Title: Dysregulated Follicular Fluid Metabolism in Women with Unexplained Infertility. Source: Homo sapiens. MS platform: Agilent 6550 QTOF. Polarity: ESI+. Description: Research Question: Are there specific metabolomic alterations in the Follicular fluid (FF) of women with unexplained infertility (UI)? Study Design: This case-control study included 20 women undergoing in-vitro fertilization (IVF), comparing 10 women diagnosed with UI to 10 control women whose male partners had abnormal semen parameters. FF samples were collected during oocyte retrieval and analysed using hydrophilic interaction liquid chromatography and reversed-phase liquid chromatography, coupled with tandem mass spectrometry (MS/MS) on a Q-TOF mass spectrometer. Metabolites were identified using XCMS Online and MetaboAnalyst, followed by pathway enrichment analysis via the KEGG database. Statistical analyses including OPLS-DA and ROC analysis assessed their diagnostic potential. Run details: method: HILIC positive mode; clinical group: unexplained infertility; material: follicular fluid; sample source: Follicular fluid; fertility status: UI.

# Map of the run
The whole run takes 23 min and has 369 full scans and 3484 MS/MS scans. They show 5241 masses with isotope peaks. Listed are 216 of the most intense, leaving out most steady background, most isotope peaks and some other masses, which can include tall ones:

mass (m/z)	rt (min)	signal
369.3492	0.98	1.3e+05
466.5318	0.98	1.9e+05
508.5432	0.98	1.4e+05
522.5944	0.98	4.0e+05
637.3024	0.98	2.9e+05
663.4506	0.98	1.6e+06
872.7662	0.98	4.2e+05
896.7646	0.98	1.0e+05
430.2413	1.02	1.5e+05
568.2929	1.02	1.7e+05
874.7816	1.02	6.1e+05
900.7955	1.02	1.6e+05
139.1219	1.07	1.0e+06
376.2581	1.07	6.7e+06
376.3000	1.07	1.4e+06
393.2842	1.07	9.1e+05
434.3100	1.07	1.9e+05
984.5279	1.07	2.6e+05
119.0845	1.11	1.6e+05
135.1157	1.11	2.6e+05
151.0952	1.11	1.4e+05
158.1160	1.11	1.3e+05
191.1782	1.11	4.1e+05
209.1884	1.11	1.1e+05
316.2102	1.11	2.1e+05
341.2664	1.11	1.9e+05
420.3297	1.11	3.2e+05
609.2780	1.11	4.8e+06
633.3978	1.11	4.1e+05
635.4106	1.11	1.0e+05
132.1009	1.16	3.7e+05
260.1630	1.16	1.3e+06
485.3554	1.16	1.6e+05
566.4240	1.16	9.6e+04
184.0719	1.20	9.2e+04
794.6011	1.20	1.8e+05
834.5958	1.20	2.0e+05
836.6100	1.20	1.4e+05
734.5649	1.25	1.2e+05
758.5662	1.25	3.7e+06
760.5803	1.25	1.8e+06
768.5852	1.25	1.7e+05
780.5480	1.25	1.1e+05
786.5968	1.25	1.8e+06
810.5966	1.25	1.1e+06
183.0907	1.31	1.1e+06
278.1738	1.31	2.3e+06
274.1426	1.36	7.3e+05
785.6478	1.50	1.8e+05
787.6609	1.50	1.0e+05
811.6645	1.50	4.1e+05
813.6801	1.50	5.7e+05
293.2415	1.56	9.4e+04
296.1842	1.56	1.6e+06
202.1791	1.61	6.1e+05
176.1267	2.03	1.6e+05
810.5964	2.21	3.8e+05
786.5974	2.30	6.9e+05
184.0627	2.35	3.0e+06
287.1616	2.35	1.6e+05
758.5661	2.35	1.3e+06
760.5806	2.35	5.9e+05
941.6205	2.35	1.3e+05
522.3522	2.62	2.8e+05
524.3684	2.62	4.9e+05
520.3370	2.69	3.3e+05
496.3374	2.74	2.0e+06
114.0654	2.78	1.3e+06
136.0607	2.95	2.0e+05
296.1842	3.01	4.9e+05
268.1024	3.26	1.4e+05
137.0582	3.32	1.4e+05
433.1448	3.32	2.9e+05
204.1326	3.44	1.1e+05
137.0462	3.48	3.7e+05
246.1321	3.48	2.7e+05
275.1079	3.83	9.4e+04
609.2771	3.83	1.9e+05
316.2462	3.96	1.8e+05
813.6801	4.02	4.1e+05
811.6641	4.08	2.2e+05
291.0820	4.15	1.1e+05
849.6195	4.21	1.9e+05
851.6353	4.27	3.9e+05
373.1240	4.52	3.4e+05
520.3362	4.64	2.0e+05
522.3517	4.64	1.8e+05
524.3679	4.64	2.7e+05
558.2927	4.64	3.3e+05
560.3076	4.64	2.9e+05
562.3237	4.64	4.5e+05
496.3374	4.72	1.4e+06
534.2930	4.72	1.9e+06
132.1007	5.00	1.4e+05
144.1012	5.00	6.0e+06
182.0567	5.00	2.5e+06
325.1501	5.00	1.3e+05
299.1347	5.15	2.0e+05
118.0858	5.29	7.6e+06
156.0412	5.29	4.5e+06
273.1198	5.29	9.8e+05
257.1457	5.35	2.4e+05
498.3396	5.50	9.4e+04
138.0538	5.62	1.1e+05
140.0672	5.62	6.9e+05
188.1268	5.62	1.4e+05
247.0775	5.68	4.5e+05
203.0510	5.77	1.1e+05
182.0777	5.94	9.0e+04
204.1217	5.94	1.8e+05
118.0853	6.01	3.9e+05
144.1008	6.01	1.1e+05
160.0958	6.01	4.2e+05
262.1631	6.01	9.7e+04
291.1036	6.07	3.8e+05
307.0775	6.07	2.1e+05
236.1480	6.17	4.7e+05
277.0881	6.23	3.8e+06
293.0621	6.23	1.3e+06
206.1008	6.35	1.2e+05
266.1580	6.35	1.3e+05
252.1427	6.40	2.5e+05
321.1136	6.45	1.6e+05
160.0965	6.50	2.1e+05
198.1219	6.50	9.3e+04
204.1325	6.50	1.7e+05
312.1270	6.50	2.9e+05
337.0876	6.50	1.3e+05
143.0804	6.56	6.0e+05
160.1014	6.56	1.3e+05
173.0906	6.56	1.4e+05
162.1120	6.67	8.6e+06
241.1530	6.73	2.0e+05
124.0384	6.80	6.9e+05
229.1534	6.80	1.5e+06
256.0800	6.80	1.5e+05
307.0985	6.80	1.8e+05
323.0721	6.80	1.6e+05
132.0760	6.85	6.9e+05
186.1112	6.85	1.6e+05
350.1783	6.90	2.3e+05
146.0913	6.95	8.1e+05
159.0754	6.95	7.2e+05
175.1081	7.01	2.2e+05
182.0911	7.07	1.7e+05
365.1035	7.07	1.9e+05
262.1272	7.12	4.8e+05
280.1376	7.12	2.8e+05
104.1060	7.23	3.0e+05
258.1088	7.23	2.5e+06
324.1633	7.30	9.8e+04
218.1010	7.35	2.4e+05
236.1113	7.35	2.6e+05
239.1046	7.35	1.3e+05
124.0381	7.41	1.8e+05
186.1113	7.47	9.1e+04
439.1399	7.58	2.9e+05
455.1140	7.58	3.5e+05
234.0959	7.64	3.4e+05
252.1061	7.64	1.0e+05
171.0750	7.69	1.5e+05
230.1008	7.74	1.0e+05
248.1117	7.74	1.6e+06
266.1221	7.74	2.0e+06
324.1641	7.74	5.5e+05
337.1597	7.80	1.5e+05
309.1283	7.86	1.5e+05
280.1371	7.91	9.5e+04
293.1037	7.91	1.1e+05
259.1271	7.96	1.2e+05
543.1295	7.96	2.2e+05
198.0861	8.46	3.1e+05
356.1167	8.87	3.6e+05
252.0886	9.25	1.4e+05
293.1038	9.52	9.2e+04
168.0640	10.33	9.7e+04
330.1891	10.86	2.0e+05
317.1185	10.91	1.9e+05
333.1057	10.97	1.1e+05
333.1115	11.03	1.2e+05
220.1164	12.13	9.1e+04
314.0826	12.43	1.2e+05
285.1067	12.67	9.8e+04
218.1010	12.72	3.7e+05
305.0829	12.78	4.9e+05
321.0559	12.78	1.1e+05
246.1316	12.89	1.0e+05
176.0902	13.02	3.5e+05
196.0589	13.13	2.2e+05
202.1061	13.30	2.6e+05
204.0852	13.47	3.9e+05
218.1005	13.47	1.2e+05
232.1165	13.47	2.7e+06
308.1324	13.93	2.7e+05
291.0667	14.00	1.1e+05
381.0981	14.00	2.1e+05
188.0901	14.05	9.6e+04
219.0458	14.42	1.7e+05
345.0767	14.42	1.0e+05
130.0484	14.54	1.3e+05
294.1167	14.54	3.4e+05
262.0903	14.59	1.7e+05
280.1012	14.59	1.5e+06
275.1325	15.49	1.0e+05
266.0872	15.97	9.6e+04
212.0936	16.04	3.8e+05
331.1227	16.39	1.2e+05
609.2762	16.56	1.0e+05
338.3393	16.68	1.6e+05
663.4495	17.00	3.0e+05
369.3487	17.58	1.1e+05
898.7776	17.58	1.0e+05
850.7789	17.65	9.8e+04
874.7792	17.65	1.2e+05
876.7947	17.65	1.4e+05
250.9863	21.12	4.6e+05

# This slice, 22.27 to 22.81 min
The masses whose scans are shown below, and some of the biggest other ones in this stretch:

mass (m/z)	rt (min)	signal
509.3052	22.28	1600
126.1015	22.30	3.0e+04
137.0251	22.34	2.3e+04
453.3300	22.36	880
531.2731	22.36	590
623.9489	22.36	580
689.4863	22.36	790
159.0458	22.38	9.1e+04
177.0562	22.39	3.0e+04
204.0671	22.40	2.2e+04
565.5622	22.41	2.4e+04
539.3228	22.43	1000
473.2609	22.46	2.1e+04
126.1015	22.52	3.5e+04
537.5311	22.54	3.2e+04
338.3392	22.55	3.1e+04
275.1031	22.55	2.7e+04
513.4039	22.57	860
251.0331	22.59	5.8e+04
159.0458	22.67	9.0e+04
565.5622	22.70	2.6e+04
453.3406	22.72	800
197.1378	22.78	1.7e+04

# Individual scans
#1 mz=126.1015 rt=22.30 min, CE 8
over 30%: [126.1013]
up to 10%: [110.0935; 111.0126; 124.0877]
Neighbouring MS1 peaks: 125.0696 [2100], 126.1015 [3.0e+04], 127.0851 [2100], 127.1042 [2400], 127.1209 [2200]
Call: The ion is C6H12N3+. This scan alone may not settle the call.

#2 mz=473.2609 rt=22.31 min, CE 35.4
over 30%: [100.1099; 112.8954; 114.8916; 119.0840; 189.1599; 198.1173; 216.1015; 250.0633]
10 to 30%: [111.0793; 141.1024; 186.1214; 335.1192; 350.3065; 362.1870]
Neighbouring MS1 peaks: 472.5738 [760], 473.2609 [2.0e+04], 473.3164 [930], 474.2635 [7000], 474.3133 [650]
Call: By mass alone: 119.0840 C9H11+, 111.0793 C7H11O+.

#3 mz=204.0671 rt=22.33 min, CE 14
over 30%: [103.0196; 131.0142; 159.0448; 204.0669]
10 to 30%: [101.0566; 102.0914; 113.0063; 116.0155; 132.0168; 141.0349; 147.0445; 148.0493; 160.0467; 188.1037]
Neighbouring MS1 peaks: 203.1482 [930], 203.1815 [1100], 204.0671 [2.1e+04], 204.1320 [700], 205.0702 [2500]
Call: Precursor loses CH3NO to 159.0448.

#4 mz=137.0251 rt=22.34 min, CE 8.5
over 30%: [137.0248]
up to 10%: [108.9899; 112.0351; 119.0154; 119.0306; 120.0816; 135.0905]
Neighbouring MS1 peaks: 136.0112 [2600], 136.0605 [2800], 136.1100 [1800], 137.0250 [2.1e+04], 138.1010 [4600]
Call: Precursor loses H2O to 119.0154.

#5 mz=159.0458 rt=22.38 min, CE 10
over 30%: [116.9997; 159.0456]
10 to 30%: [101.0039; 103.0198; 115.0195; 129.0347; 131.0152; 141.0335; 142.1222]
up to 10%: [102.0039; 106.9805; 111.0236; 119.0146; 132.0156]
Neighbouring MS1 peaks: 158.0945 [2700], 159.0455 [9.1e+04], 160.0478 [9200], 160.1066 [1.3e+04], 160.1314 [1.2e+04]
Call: Precursor loses C2H4 to 131.0152, CH2O to 129.0347, C3H6 to 116.9997.

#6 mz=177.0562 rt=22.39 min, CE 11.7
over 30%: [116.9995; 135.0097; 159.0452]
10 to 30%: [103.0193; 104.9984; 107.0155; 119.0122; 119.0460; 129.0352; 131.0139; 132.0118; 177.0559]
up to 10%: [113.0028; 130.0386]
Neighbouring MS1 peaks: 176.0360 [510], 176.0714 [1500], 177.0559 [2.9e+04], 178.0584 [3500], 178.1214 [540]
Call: Likely aluminium adduct ion: AlC5H12NO4+. Confidence 0.73.

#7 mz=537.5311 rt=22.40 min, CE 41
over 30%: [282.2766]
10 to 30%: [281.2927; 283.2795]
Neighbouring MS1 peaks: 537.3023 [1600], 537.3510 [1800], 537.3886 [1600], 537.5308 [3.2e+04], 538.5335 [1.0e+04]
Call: The ion is C34H69N2O2+. This scan alone may not settle the call. Confidence 0.98.
Peaks: 282.2766 C18H36NO+; 281.2927 C18H37N2+

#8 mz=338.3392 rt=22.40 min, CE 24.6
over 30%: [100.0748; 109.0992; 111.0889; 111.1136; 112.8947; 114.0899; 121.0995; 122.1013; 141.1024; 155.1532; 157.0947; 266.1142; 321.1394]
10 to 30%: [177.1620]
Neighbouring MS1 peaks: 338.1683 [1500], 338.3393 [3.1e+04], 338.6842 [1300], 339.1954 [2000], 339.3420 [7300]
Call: Best ion formula, uncertain: C22H44NO+. Much of the strong signal is not assigned to this ion.

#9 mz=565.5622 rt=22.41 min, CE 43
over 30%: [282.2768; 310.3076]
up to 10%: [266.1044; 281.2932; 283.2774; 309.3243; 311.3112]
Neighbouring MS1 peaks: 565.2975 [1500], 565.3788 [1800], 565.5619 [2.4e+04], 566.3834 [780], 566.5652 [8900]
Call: [M+H]+ of C36H72N2O2; probably N-[2-(hexadecanoylamino)ethyl]octadecanamide, CCCCCCCCCCCCCCCCCC(=O)NCCNC(=O)CCCCCCCCCCCCCCC or a near isomer. Confidence 0.71.
Peaks: 310.3076 C20H40NO+; 282.2768 C18H36NO+; 281.2932 C18H37N2+

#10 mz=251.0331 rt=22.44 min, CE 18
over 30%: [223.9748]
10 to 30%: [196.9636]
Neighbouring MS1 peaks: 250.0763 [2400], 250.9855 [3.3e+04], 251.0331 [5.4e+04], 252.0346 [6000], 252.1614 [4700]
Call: Reads as inorganic or metal-containing ion. Confidence 0.80.

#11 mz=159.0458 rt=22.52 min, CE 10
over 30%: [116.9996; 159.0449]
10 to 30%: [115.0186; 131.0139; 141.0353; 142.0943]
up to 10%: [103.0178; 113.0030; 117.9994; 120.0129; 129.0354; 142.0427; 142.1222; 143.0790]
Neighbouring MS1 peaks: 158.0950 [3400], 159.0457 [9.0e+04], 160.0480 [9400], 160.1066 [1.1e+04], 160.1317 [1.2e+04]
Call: Precursor loses H2O to 141.0353, C2H4 to 131.0139, C3H6 to 116.9996, C2H6O to 113.0030.

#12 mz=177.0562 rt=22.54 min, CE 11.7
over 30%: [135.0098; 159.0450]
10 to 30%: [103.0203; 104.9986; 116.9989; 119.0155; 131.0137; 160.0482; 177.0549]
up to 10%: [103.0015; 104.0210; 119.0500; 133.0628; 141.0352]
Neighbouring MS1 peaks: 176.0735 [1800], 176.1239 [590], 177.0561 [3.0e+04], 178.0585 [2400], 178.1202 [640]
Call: Likely aluminium adduct ion: AlC5H12NO4+. Confidence 0.73.

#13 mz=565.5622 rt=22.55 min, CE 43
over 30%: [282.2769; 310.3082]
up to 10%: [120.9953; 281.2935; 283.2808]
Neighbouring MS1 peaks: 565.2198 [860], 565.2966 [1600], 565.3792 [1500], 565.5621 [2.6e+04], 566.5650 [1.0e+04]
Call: Tentatively N-[2-(hexadecanoylamino)ethyl]octadecanamide, CCCCCCCCCCCCCCCCCC(=O)NCCNC(=O)CCCCCCCCCCCCCCC or a related isomer (C36H72N2O2, [M+H]+). Confidence 0.64.
Peaks: 310.3082 C20H40NO+; 282.2769 C18H36NO+

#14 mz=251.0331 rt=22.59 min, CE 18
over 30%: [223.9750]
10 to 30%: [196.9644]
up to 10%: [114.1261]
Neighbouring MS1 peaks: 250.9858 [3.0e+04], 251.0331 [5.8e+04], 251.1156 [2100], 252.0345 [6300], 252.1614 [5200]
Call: Reads as inorganic or metal-containing ion. Confidence 0.80.

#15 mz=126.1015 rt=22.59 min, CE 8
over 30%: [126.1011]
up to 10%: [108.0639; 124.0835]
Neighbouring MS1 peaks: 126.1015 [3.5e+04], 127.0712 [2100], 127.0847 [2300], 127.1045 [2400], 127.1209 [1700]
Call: The ion is C6H12N3+. This scan alone may not settle the call.

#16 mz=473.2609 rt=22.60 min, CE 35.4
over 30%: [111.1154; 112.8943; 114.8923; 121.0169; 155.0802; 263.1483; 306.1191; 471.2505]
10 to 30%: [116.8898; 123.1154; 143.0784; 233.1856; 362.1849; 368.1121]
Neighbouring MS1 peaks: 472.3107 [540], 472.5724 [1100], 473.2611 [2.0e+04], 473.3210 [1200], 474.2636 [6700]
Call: By mass alone: 155.0802 C7H11N2O2+, 123.1154 C9H15+, 111.1154 C8H15+.

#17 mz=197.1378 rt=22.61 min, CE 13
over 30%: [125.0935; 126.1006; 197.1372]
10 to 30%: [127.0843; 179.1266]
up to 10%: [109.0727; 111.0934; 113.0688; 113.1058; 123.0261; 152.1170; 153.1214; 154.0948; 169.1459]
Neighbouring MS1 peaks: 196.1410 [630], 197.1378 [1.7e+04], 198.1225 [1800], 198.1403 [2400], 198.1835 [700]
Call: Precursor loses H2O to 179.1266, CH3NO to 152.1170. By mass alone: 152.1170 C8H14N3+, 113.1058 C6H13N2+.

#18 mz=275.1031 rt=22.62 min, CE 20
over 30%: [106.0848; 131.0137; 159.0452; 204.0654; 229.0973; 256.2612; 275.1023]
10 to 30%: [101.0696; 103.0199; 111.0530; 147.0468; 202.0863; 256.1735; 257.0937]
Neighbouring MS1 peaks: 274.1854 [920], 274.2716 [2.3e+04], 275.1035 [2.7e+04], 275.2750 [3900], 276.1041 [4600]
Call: Precursor loses CH2O2 to 229.0973. By mass alone: 106.0848 C4H12NO2+, 101.0696 C4H9N2O+.

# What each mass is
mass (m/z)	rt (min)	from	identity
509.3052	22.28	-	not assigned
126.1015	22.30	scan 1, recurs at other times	probably C6H12N3+ (perhaps background, or a peak's tail)
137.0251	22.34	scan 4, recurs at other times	not assigned (perhaps background, or a peak's tail)
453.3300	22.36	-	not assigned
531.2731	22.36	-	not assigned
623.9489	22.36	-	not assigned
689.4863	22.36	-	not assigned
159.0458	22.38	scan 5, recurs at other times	not assigned (perhaps background, or a peak's tail)
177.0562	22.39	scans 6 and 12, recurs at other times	probably an aluminium adduct ion (perhaps background, or a peak's tail)
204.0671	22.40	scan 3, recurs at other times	not assigned (perhaps background, or a peak's tail)
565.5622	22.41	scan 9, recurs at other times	likely N-[2-(hexadecanoylamino)ethyl]octadecanamide or an isomer, C36H72N2O2 [M+H]+, usually a lab contaminant (perhaps background, or a peak's tail)
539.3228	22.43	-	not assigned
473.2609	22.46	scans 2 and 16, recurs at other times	not assigned (perhaps background, or a peak's tail)
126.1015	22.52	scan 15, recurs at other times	probably C6H12N3+ (perhaps background, or a peak's tail)
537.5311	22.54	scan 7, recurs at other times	probably C34H69N2O2+ (perhaps background, or a peak's tail)
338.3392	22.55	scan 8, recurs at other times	tentatively C22H44NO+ (the spectrum may be mixed) (perhaps background, or a peak's tail)
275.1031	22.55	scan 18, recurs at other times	not assigned (perhaps background, or a peak's tail)
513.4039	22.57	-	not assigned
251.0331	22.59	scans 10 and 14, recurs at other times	probably an inorganic or metal-containing ion (perhaps background, or a peak's tail)
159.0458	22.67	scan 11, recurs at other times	not assigned (perhaps background, or a peak's tail)
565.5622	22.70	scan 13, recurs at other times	tentatively N-[2-(hexadecanoylamino)ethyl]octadecanamide or an isomer, C36H72N2O2 [M+H]+, usually a lab contaminant (perhaps background, or a peak's tail)
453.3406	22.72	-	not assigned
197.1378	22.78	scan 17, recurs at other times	not assigned (perhaps background, or a peak's tail)